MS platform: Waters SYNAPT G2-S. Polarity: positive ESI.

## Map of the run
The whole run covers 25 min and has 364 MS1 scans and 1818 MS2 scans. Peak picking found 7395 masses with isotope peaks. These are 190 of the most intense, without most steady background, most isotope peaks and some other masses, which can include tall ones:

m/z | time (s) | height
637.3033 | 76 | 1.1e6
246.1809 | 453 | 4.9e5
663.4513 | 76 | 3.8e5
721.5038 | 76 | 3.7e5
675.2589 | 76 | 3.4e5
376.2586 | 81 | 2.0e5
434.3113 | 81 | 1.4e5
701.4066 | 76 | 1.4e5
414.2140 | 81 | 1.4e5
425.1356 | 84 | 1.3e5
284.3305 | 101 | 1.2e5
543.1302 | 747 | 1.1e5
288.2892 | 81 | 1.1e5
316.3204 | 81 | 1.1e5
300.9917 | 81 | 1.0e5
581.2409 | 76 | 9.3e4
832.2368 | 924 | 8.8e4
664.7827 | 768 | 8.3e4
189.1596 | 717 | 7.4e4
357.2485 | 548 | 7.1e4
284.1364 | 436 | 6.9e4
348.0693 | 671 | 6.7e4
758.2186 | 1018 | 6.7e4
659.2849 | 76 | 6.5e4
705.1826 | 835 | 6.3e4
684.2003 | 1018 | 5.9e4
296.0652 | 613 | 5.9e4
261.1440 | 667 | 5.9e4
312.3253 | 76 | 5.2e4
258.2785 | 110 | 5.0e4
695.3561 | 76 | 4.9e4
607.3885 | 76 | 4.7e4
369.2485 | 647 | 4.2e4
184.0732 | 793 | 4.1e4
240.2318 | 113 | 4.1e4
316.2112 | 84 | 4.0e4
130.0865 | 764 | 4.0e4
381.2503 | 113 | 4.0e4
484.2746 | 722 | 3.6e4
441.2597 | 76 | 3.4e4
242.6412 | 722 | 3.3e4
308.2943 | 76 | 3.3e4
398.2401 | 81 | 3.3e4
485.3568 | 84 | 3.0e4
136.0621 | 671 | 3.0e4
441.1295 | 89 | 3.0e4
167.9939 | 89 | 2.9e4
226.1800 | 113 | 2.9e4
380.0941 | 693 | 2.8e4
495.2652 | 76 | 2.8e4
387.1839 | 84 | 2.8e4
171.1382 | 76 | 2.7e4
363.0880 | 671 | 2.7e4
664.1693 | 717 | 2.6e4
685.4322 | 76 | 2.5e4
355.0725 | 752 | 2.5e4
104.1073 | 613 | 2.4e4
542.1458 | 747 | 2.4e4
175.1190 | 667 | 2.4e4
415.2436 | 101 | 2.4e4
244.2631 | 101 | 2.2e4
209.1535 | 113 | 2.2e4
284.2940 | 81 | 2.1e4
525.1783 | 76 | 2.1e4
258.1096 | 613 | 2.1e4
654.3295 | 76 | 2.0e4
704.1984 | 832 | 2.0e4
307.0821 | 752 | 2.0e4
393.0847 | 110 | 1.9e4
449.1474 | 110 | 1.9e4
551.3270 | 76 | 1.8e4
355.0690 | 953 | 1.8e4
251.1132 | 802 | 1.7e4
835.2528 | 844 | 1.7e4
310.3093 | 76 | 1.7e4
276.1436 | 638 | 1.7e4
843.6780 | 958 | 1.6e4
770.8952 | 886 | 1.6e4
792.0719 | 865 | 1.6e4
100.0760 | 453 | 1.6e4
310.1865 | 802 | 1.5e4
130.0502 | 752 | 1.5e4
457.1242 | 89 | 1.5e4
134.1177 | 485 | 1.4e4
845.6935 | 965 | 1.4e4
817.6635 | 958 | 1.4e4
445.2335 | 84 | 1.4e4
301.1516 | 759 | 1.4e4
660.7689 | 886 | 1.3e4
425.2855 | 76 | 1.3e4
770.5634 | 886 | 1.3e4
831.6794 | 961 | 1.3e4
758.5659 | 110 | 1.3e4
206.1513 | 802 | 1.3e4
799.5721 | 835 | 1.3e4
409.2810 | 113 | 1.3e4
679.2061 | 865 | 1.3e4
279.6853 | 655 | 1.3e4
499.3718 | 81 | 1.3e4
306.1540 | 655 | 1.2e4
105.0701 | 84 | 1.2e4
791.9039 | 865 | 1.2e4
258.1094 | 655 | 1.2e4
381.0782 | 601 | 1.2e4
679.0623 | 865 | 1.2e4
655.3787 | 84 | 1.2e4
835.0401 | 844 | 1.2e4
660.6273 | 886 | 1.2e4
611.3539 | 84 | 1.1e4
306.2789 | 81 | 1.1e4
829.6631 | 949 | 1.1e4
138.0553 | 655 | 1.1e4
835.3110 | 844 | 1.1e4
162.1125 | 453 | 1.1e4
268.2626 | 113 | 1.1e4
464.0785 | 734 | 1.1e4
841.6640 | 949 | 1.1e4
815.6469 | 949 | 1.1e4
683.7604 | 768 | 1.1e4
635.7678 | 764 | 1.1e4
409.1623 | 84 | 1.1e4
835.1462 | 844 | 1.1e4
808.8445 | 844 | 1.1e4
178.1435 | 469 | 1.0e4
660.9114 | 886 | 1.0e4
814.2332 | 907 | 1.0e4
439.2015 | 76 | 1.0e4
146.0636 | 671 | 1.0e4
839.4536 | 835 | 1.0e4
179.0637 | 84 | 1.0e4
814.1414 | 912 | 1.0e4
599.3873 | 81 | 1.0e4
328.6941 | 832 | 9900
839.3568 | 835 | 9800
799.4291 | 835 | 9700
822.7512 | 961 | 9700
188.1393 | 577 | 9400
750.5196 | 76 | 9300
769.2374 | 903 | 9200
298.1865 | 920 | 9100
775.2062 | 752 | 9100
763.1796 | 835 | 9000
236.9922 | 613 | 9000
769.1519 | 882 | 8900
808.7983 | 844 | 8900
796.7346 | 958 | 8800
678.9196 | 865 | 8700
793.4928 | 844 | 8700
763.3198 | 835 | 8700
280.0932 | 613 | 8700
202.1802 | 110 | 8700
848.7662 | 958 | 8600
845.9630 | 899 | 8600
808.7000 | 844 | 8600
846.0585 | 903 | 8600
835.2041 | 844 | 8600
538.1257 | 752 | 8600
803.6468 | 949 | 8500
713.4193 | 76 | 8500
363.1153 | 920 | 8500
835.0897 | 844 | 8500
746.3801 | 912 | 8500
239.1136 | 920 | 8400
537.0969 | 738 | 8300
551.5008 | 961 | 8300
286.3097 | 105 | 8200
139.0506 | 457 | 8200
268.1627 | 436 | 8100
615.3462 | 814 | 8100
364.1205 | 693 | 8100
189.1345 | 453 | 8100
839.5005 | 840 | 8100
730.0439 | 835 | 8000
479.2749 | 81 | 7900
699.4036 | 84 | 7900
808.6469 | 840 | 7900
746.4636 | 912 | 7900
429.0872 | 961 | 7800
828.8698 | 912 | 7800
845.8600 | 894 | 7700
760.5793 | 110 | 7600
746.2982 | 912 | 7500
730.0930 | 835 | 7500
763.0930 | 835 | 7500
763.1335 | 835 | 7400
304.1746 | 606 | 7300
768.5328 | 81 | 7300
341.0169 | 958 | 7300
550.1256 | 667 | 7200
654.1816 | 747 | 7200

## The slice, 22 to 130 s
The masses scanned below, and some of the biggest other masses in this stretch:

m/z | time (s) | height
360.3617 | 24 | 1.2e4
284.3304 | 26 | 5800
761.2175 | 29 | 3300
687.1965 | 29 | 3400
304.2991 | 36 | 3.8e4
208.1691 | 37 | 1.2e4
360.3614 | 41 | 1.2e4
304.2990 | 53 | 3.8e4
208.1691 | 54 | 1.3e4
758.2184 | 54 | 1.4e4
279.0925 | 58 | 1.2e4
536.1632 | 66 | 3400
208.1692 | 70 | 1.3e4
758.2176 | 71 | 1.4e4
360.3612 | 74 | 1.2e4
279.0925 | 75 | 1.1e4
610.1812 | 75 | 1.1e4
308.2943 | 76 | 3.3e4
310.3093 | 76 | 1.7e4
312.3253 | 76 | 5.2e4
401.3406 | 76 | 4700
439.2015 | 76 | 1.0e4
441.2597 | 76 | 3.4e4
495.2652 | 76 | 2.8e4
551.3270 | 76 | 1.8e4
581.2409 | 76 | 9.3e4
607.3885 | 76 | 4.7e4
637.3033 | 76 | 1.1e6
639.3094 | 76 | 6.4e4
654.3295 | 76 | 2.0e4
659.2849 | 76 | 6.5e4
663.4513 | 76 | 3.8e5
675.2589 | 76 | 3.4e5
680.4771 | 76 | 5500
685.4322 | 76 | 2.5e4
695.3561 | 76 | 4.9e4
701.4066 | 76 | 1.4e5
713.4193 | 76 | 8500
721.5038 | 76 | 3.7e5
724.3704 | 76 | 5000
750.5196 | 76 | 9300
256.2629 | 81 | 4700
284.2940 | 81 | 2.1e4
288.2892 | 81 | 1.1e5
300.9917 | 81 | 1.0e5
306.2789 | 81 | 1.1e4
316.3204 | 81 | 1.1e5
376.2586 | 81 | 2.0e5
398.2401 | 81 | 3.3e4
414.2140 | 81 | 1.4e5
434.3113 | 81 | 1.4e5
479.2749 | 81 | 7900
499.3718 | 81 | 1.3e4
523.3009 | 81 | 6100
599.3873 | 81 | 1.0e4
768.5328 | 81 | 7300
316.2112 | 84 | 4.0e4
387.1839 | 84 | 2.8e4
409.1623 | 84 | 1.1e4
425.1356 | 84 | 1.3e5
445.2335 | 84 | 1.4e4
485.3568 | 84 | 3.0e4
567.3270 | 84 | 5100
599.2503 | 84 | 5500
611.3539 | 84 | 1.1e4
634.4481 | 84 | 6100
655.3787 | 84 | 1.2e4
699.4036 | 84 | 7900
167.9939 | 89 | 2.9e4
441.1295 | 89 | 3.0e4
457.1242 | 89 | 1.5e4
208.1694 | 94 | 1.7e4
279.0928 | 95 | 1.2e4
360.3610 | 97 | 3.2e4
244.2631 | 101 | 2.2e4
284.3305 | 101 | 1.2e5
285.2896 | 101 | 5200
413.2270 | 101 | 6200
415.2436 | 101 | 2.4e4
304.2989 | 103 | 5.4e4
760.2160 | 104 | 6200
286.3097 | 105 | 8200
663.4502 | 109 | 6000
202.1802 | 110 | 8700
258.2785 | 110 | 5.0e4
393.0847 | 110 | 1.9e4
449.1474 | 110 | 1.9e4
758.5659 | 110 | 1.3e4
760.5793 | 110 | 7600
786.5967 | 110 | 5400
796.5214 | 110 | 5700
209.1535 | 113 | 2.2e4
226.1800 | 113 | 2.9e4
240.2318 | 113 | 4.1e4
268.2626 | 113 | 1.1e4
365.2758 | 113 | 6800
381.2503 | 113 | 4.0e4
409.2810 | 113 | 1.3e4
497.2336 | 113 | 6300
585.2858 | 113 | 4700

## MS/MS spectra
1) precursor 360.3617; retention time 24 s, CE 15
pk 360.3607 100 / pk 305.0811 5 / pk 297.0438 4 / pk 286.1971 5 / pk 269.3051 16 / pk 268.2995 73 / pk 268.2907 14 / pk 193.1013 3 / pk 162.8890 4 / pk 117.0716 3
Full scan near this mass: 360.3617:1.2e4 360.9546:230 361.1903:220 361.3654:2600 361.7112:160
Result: Composition C25H46N+; not identified further. Confidence 0.91.
Peak formulas, by exact mass:
  360.3607 precursor
  268.2995 C18H38N+ loss of C7H8

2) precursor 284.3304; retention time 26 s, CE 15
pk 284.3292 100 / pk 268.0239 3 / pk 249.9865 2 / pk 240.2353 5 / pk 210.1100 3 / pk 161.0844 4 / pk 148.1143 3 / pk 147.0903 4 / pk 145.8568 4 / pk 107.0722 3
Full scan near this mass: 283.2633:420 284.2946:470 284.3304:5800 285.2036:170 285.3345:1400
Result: Best ion formula, uncertain: C19H42N+. A better scan would help confirm this.

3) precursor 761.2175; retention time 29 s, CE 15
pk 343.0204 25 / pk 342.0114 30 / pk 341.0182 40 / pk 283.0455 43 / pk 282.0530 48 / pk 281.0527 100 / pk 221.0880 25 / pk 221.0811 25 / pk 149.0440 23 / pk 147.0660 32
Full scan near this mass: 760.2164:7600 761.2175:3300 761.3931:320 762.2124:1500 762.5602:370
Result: Small ions: 149.0440 C5H9O5+, 147.0660 C7H7N4+. The spectrum may be mixed.

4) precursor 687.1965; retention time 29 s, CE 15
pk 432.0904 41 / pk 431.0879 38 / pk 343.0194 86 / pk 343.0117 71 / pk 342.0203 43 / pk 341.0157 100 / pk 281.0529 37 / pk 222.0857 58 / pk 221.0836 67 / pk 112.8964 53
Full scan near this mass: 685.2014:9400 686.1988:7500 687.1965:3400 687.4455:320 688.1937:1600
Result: No annotation.

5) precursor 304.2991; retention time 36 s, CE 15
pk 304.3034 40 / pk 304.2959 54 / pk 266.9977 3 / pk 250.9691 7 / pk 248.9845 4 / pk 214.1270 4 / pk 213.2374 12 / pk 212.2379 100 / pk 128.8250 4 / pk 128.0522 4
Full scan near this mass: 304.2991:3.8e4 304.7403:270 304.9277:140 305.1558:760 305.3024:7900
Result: Tentatively Benzododecinium, CCCCCCCCCCCC[N+](C)(C)Cc1ccccc1 or a related isomer (C21H38N, [M]+). Confidence 0.69.
Structure candidates for C21H38N [M]+, most likely first:
  Benzododecinium, CCCCCCCCCCCC[N+](C)(C)Cc1ccccc1 34%
  none of these 66%
Peak formulas, by exact mass:
  304.2959 precursor
  212.2379 C14H30N+ loss of C7H8

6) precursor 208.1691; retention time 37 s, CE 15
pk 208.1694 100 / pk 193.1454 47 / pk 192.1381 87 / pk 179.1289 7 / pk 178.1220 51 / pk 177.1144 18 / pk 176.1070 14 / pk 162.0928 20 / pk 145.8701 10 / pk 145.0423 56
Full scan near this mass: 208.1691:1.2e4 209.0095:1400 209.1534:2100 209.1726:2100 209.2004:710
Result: Best ion formula, uncertain: C13H22NO+. Another ion of the same compound would help confirm this. Confidence 0.81.
Peak formulas, by exact mass:
  208.1694 precursor
  193.1454 C12H19NO+•
  192.1381 C12H18NO+ loss of CH4
  178.1220 C11H16NO+ loss of C2H6

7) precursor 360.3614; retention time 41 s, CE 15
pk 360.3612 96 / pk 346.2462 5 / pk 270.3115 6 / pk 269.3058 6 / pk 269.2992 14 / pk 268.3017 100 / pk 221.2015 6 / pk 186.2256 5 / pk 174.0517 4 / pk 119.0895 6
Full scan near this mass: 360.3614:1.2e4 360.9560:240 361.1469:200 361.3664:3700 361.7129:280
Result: Composition C25H46N+; not identified further. A better scan would help confirm this.

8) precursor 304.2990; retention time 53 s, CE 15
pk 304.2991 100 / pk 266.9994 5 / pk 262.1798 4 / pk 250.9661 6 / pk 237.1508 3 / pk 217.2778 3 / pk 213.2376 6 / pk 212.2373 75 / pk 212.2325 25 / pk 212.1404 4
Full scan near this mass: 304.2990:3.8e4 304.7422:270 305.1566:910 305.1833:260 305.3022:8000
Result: Best ion formula, uncertain: C21H38N+. Confidence 0.69.
Structure candidates for C21H38N [M]+, most likely first:
  Benzododecinium, CCCCCCCCCCCC[N+](C)(C)Cc1ccccc1 10%
  none of these 90%
Peak formulas, by exact mass:
  304.2991 precursor
  212.2373 C14H30N+ loss of C7H8

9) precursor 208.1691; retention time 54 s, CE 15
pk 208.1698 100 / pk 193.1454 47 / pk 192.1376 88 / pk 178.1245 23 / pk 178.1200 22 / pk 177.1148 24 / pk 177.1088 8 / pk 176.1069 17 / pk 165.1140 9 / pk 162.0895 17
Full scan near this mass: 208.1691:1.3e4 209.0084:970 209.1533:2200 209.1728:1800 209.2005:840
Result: Best ion formula, uncertain: C13H22NO+. Another ion of the same compound would help confirm this. Confidence 0.66.
Peak formulas, by exact mass:
  208.1698 precursor
  193.1454 C12H19NO+•
  192.1376 C12H18NO+ loss of CH4
  165.1140 C10H15NO+•

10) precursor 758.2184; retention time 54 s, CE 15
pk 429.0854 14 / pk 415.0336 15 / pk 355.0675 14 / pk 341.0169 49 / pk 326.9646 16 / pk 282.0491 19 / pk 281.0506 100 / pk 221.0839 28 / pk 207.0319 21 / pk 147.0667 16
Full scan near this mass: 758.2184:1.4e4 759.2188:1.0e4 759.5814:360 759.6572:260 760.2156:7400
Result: Small ions: 147.0667 C7H7N4+.

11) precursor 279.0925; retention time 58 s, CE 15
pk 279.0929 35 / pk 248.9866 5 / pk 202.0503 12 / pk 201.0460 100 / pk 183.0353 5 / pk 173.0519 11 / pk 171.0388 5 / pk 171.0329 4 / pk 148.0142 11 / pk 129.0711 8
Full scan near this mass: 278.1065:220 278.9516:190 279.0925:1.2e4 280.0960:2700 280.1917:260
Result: Tentatively Triphenylphosphine oxide, O=P(c1ccccc1)(c1ccccc1)c1ccccc1 (C18H15OP, [M+H]+). A better scan would help confirm this. Confidence 0.70.
Structure candidates for C18H15OP [M+H]+, most likely first:
  Triphenylphosphine oxide, O=P(c1ccccc1)(c1ccccc1)c1ccccc1 70%
  none of these 30%
Peak formulas, by exact mass:
  279.0929 precursor
  201.0460 C12H10OP+ loss of C6H6

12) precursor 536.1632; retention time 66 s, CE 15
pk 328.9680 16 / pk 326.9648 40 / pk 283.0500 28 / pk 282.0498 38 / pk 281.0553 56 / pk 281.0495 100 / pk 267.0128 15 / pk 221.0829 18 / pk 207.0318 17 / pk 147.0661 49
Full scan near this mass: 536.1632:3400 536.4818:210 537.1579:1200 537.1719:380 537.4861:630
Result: Likely siloxane background ion. Confidence 0.95.

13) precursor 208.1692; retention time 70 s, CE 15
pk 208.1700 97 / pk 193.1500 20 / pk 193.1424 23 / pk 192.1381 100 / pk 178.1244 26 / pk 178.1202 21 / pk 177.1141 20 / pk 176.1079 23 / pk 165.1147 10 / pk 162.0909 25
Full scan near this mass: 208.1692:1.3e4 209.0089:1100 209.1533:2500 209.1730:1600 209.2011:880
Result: Best ion formula, uncertain: C13H22NO+. A better scan would help confirm this.

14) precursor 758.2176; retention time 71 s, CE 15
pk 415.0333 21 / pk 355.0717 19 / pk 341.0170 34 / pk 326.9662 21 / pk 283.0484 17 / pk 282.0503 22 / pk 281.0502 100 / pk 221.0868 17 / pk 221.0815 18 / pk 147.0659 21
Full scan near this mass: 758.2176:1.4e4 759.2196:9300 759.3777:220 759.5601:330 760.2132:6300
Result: Small ions: 147.0659 C7H7N4+.

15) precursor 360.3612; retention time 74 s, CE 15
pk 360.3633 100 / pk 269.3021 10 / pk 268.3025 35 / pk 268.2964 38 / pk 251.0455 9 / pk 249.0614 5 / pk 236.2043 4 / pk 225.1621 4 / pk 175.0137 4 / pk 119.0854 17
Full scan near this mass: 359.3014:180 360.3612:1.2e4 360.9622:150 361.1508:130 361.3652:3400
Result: Best ion formula, uncertain: C25H46N+. A better scan would help confirm this.

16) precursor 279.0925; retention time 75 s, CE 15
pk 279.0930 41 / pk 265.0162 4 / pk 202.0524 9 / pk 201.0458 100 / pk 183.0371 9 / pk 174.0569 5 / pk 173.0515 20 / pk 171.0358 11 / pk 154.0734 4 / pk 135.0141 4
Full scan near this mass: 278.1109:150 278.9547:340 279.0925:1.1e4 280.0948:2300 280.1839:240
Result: Tentatively Triphenylphosphine oxide, O=P(c1ccccc1)(c1ccccc1)c1ccccc1 (C18H15OP, [M+H]+). A better scan would help confirm this. Confidence 0.58.
Structure candidates for C18H15OP [M+H]+, most likely first:
  Triphenylphosphine oxide, O=P(c1ccccc1)(c1ccccc1)c1ccccc1 58%
  none of these 42%
Peak formulas, by exact mass:
  279.0930 precursor
  201.0458 C12H10OP+ loss of C6H6

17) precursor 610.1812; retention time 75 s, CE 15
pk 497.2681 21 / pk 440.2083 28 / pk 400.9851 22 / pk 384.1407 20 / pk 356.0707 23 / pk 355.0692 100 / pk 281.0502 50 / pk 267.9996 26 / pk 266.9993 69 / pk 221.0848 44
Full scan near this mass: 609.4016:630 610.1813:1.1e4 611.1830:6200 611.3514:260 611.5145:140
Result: No confident match or formula.

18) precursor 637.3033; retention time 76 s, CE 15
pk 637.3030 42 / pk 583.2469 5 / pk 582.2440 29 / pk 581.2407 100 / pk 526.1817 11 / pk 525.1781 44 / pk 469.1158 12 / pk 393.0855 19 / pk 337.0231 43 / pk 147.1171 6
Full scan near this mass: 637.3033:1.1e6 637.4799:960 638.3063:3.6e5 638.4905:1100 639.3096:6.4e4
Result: Best ion formula, uncertain: C33H51O8P2+. Confidence 0.58.
Structure candidates for C33H50O8P2 [M+H]+, most likely first:
  CC(C)(C)c1ccc(OP2(=O)OCC3(CO2)COP(=O)(Oc2ccc(C(C)(C)C)cc2C(C)(C)C)OC3)c(C(C)(C)C)c1 45%
  none of these 55%
Peak formulas, by exact mass:
  637.3030 precursor
  581.2407 C29H43O8P2+ loss of C4H8
  525.1781 C25H35O8P2+
  469.1158 C21H27O8P2+
  393.0855 C15H23O8P2+
  337.0231 C11H15O8P2+
  147.1171 C11H15+

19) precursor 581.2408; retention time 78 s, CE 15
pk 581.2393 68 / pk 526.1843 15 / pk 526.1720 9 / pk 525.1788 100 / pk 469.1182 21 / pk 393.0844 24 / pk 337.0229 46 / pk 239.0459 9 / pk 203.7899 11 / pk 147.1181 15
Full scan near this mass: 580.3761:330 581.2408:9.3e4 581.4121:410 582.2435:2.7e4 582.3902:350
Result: Appears at about the same time as scan 18, whose fragments include this mass, so it may be a piece formed before the scan. Going by this scan only: Formula only (level 4): ion C28H31F2N8O4+; adduct uncertain.
Peak formulas, by exact mass:
  581.2393 precursor
  525.1788 C24H23F2N8O4+ loss of C4H8
  469.1182 C20H15F2N8O4+
  393.0844 C17H10FN8O3+
  239.0459 C10H8FN2O4+
  147.1181 C8H16FO+

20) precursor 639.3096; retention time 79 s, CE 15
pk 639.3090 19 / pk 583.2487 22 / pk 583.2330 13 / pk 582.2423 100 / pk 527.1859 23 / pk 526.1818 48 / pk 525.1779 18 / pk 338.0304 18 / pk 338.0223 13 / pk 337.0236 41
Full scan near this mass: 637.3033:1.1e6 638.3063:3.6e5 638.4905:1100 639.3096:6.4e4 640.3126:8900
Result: Precursor loses C4H8 to 583.2487.

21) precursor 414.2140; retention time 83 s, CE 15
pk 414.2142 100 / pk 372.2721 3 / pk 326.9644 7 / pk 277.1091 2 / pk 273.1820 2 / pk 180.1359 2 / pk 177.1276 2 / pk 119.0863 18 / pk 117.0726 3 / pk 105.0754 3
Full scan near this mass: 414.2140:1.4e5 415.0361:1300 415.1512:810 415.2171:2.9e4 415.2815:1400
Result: Best ion formula, uncertain: C21H33KN3O3+. Another ion of the same compound would help confirm this.

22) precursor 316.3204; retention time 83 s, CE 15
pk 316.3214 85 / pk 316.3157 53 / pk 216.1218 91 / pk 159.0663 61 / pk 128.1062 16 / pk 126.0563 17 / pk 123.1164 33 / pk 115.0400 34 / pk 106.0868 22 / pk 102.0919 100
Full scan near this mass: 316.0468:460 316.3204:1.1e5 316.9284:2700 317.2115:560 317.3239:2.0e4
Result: Best ion formula, uncertain: C19H42NO2+.

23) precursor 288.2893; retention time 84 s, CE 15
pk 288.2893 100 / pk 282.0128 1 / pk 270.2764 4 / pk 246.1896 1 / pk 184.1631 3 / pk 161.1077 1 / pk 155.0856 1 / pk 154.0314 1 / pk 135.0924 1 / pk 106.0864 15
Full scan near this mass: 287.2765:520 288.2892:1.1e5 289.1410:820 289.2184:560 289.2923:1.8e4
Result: Composition C17H38NO2+; not identified further. Confidence 0.98.
Structure candidates for C17H34O2 [M+NH4]+, most likely first:
  Methyl hexadecanoate, CCCCCCCCCCCCCCCC(=O)OC 25%
  FA 17:0, CCCCCCCCCCCCCCCCC(=O)O 12%
  none of these 63%
Peak formulas, by exact mass:
  288.2893 precursor
  106.0864 C4H12NO2+

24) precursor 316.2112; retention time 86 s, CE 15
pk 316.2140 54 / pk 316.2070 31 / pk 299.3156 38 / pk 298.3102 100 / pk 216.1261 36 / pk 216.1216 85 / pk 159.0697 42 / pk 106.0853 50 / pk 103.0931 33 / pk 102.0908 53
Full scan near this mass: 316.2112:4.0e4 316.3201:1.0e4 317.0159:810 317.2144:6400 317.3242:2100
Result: Best ion formula, uncertain: C16H30NO5+. A better scan would help confirm this.

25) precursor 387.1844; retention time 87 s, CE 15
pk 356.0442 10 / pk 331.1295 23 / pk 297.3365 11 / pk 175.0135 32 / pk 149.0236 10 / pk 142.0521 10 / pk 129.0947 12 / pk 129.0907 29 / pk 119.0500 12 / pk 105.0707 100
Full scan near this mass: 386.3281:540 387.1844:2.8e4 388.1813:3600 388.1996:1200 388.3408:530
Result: Small ions: 129.0907 C7H13O2+.

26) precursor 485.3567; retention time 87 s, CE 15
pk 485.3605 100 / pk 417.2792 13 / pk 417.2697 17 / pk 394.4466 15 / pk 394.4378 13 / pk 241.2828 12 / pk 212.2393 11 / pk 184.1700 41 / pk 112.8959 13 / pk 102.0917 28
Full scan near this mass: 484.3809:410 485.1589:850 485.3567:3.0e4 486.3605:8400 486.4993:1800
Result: Composition C26H49N2O6+; not identified further. A better scan would help confirm this.

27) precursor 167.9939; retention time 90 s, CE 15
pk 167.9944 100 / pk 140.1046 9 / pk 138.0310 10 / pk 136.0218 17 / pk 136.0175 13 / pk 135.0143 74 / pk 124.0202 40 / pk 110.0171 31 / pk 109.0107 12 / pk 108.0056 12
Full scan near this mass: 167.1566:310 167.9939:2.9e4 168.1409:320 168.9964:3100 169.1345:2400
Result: Composition C7H6NS2+; not identified further. A better scan would help confirm this.

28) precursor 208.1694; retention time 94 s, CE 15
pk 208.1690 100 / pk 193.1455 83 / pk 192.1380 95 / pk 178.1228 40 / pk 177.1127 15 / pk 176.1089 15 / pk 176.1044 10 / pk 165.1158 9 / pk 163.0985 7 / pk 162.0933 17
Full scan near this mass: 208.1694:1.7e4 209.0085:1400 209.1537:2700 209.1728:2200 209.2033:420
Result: Best ion formula, uncertain: C13H22NO+. This spectrum alone may not be enough to confirm it. Confidence 0.69.
Peak formulas, by exact mass:
  208.1690 precursor
  193.1455 C12H19NO+•
  192.1380 C12H18NO+ loss of CH4
  178.1228 C11H16NO+ loss of C2H6

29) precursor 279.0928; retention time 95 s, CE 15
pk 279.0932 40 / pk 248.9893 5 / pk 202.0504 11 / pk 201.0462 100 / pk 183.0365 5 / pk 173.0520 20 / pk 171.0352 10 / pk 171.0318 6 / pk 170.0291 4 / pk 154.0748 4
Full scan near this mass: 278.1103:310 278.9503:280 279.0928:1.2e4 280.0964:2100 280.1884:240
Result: Tentatively Triphenylphosphine oxide, O=P(c1ccccc1)(c1ccccc1)c1ccccc1 (C18H15OP, [M+H]+). A better scan would help confirm this. Confidence 0.70.
Structure candidates for C18H15OP [M+H]+, most likely first:
  Triphenylphosphine oxide, O=P(c1ccccc1)(c1ccccc1)c1ccccc1 70%
  none of these 30%
Peak formulas, by exact mass:
  279.0932 precursor
  201.0462 C12H10OP+ loss of C6H6

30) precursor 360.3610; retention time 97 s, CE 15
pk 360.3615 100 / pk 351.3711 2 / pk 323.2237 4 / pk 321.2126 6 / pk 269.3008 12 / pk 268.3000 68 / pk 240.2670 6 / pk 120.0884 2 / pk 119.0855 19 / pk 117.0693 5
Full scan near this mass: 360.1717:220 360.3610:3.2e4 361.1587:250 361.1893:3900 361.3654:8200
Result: Composition C25H46N+; not identified further. A better scan would help confirm this. Confidence 0.95.
Peak formulas, by exact mass:
  360.3615 precursor
  268.3000 C18H38N+ loss of C7H8
  119.0855 C9H11+
  117.0693 C9H9+

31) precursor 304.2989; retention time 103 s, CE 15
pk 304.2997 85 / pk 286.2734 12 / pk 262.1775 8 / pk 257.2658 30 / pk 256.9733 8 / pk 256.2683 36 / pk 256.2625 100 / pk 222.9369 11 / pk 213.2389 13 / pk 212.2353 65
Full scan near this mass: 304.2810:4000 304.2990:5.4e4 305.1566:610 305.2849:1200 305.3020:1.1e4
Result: Best ion formula, uncertain: C21H38N+. A better scan would help confirm this.

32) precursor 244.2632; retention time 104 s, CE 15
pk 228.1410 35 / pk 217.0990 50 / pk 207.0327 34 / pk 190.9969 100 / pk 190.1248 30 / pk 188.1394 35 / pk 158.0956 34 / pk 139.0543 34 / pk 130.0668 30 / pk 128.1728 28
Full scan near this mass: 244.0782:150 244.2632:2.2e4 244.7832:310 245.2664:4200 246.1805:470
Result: No annotation.

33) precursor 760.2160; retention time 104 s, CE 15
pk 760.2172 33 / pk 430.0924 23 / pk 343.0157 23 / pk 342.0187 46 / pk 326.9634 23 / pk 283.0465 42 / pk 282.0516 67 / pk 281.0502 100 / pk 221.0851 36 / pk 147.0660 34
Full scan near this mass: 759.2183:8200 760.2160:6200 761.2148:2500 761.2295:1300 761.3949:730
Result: Likely siloxane background ion. Confidence 0.95.

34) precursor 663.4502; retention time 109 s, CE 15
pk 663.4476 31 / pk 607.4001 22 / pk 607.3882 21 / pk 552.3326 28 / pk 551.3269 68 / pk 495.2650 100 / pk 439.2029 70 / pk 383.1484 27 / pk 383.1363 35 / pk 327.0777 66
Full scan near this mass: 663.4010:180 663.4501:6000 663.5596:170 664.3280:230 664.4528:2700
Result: [M+H]+ of C42H63O4P; probably Tris(2,4-di-tert-butylphenyl)phosphate, CC(C)(C)c1ccc(OP(=O)(Oc2ccc(C(C)(C)C)cc2C(C)(C)C)Oc2ccc(C(C)(C)C)cc2C(C)(C)C)c(C(C)(C)C)c1 or a near isomer. Confidence 0.74.
Structure candidates for C42H63O4P [M+H]+, most likely first:
  Tris(2,4-di-tert-butylphenyl)phosphate, CC(C)(C)c1ccc(OP(=O)(Oc2ccc(C(C)(C)C)cc2C(C)(C)C)Oc2ccc(C(C)(C)C)cc2C(C)(C)C)c(C(C)(C)C)c1 40%
  none of these 60%
Peak formulas, by exact mass:
  663.4476 precursor
  551.3269 C34H48O4P+
  495.2650 C30H40O4P+
  439.2029 C26H32O4P+
  327.0777 C18H16O4P+

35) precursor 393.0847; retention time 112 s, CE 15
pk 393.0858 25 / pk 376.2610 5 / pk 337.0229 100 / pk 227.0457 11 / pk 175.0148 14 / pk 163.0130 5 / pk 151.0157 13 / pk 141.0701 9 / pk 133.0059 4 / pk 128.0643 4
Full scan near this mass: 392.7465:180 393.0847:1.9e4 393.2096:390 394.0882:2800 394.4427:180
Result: Precursor loses C4H8 to 337.0229. Small ions: 141.0701 C11H9+.

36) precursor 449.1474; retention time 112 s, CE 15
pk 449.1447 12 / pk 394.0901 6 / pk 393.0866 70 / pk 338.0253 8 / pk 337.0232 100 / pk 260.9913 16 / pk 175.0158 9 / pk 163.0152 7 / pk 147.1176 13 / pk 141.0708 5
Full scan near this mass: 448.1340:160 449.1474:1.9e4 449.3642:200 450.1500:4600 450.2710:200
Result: C19H31O8P2+; most likely C19H30O8P2 as [M+H]+. No structure assigned. Confidence 0.70.
Structure candidates for C19H30O8P2 [M+H]+, most likely first:
  CC(C)(C)c1ccc(OP2(=O)OCC3(COP(=O)(O)OC3)CO2)c(C(C)(C)C)c1 50%
  none of these 50%
Peak formulas, by exact mass:
  449.1447 precursor
  393.0866 C15H23O8P2+ loss of C4H8
  337.0232 C11H15O8P2+
  260.9913 C5H11O8P2+
  175.0158 C6H8O4P+
  163.0152 C5H8O4P+
  147.1176 C11H15+

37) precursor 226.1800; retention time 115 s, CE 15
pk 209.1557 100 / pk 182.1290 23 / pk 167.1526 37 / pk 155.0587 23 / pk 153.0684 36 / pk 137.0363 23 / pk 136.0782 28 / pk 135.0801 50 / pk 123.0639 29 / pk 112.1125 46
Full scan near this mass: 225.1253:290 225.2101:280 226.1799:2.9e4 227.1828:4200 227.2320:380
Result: Composition C13H24NO2+; not identified further. A better scan would help confirm this. Much of the strong signal is not assigned to this ion.

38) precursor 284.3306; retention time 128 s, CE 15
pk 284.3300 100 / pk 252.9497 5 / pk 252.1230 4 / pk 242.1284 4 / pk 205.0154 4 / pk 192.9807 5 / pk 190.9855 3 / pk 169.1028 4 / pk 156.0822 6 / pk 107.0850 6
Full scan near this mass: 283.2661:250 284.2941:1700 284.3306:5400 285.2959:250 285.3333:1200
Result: Best ion formula, uncertain: C19H42N+.

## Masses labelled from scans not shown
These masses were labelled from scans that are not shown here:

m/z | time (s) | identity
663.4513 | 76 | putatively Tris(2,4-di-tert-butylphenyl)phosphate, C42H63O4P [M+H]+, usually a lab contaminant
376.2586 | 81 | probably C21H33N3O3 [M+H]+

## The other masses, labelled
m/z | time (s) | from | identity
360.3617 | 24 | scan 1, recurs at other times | C25H46N+ (perhaps background, or a peak's tail)
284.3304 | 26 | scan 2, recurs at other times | tentatively C19H42N+ (perhaps background, or a peak's tail)
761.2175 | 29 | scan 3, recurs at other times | no label (perhaps background, or a peak's tail)
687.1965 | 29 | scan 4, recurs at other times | no label (perhaps background, or a peak's tail)
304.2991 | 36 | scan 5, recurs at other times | tentatively Benzododecinium or an isomer, C21H38N [M]+, usually a lab contaminant (perhaps background, or a peak's tail)
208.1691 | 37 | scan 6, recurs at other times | tentatively C13H22NO+ (perhaps background, or a peak's tail)
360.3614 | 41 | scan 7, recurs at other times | probably C25H46N+ (perhaps background, or a peak's tail)
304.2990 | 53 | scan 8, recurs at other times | tentatively C21H38N+ (perhaps background, or a peak's tail)
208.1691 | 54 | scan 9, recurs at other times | tentatively C13H22NO+ (perhaps background, or a peak's tail)
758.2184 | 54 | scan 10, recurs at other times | no label (perhaps background, or a peak's tail)
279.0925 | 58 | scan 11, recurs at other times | tentatively Triphenylphosphine oxide, C18H15OP [M+H]+, usually a lab contaminant (perhaps background, or a peak's tail)
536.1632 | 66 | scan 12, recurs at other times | probably a siloxane background ion (perhaps background, or a peak's tail)
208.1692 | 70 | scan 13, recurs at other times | tentatively C13H22NO+ (perhaps background, or a peak's tail)
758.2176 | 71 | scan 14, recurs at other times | no label (perhaps background, or a peak's tail)
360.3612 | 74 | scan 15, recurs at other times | tentatively C25H46N+ (perhaps background, or a peak's tail)
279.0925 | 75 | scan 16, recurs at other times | tentatively Triphenylphosphine oxide, C18H15OP [M+H]+, usually a lab contaminant (perhaps background, or a peak's tail)
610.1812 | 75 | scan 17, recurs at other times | no label (perhaps background, or a peak's tail)
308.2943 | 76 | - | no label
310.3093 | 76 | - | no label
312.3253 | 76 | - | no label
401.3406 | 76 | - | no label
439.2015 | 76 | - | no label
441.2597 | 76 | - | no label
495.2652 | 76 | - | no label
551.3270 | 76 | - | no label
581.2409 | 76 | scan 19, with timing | C28H31F2N8O4+, probably an in-source fragment of the molecule that gives 637.3033 (tentatively C33H50O8P2)
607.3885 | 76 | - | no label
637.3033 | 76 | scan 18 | tentatively C33H51O8P2+, which with 659.2849, 654.3295, 675.2589 and 581.2409 fits [M+H]+ of C33H50O8P2
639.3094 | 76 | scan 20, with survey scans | probably an isotope peak of 637.3033
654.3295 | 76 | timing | probably [M+NH4]+ of the molecule that gives 637.3033 (tentatively C33H50O8P2)
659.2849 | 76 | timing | probably [M+Na]+ of the molecule that gives 637.3033 (tentatively C33H50O8P2)
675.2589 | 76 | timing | probably [M+K]+ of the molecule that gives 637.3033 (tentatively C33H50O8P2)
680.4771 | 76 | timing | probably [M+NH4]+ of the molecule that gives 663.4513 (putatively Tris(2,4-di-tert-butylphenyl)phosphate), usually a lab contaminant
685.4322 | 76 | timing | probably [M+Na]+ of the molecule that gives 663.4513 (putatively Tris(2,4-di-tert-butylphenyl)phosphate), usually a lab contaminant
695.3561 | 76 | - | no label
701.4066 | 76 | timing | probably [M+K]+ of the molecule that gives 663.4513 (putatively Tris(2,4-di-tert-butylphenyl)phosphate), usually a lab contaminant
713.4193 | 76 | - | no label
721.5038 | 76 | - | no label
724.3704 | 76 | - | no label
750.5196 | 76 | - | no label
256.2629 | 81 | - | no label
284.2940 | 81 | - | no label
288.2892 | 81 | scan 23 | C17H38NO2+
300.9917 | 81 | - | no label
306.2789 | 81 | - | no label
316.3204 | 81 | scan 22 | tentatively C19H42NO2+
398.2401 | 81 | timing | probably [M+Na]+ of the molecule that gives 376.2586 (C21H33N3O3)
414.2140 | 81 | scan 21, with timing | probably [M+K]+ of the molecule that gives 376.2586 (C21H33N3O3)
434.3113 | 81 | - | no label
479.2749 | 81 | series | probably a PEG-type polymer or detergent, one of a series with steps of C2H4O
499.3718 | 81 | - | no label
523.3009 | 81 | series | probably a PEG-type polymer or detergent, one of a series with steps of C2H4O
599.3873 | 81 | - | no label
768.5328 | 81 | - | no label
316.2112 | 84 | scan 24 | tentatively C16H30NO5+
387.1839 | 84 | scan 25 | no label
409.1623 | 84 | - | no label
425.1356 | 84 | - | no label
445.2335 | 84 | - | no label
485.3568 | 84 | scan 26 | probably C26H49N2O6+
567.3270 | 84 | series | probably a PEG-type polymer or detergent, one of a series with steps of C2H4O
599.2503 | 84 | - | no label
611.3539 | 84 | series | probably a PEG-type polymer or detergent, one of a series with steps of C2H4O
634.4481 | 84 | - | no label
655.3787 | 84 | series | probably a PEG-type polymer or detergent, one of a series with steps of C2H4O
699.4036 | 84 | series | probably a PEG-type polymer or detergent, one of a series with steps of C2H4O
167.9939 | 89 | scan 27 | probably C7H6NS2+
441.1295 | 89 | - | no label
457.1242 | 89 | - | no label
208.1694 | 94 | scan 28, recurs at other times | tentatively C13H22NO+ (perhaps background, or a peak's tail)
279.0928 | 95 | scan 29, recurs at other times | tentatively Triphenylphosphine oxide, C18H15OP [M+H]+, usually a lab contaminant (perhaps background, or a peak's tail)
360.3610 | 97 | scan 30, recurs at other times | probably C25H46N+ (perhaps background, or a peak's tail)
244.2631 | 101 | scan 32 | no label
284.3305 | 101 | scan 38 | tentatively C19H42N+
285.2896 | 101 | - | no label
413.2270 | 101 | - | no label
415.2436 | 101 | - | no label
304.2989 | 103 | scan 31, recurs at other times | tentatively C21H38N+ (perhaps background, or a peak's tail)
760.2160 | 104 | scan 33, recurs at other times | probably a siloxane background ion (perhaps background, or a peak's tail)
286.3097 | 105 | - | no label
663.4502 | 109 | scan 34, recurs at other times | likely Tris(2,4-di-tert-butylphenyl)phosphate or an isomer, C42H63O4P [M+H]+, usually a lab contaminant (perhaps background, or a peak's tail)
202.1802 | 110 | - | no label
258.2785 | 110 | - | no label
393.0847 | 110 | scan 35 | no label
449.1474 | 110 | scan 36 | probably C19H30O8P2 [M+H]+
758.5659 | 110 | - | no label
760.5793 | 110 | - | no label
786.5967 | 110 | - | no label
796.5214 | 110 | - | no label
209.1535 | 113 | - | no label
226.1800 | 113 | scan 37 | probably C13H24NO2+ (the spectrum may be mixed)
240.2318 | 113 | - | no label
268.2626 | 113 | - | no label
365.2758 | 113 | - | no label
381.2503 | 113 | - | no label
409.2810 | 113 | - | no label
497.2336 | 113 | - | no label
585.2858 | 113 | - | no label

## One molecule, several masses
- At 76 s, 4 masses probably come from one molecule, putatively Tris(2,4-di-tert-butylphenyl)phosphate (C42H63O4P), usually a lab contaminant: 663.4513 [M+H]+, 685.4322 [M+Na]+, 680.4771 [M+NH4]+ and 701.4066 [M+K]+.
- At 76 s, 5 masses probably come from one molecule, C33H50O8P2: 637.3033 [M+H]+, 659.2849 [M+Na]+, 654.3295 [M+NH4]+, 675.2589 [M+K]+ and 581.2409 fragment.
- At 81 s, 3 masses probably come from one molecule, C21H33N3O3: 376.2586 [M+H]+, 398.2401 [M+Na]+ and 414.2140 [M+K]+.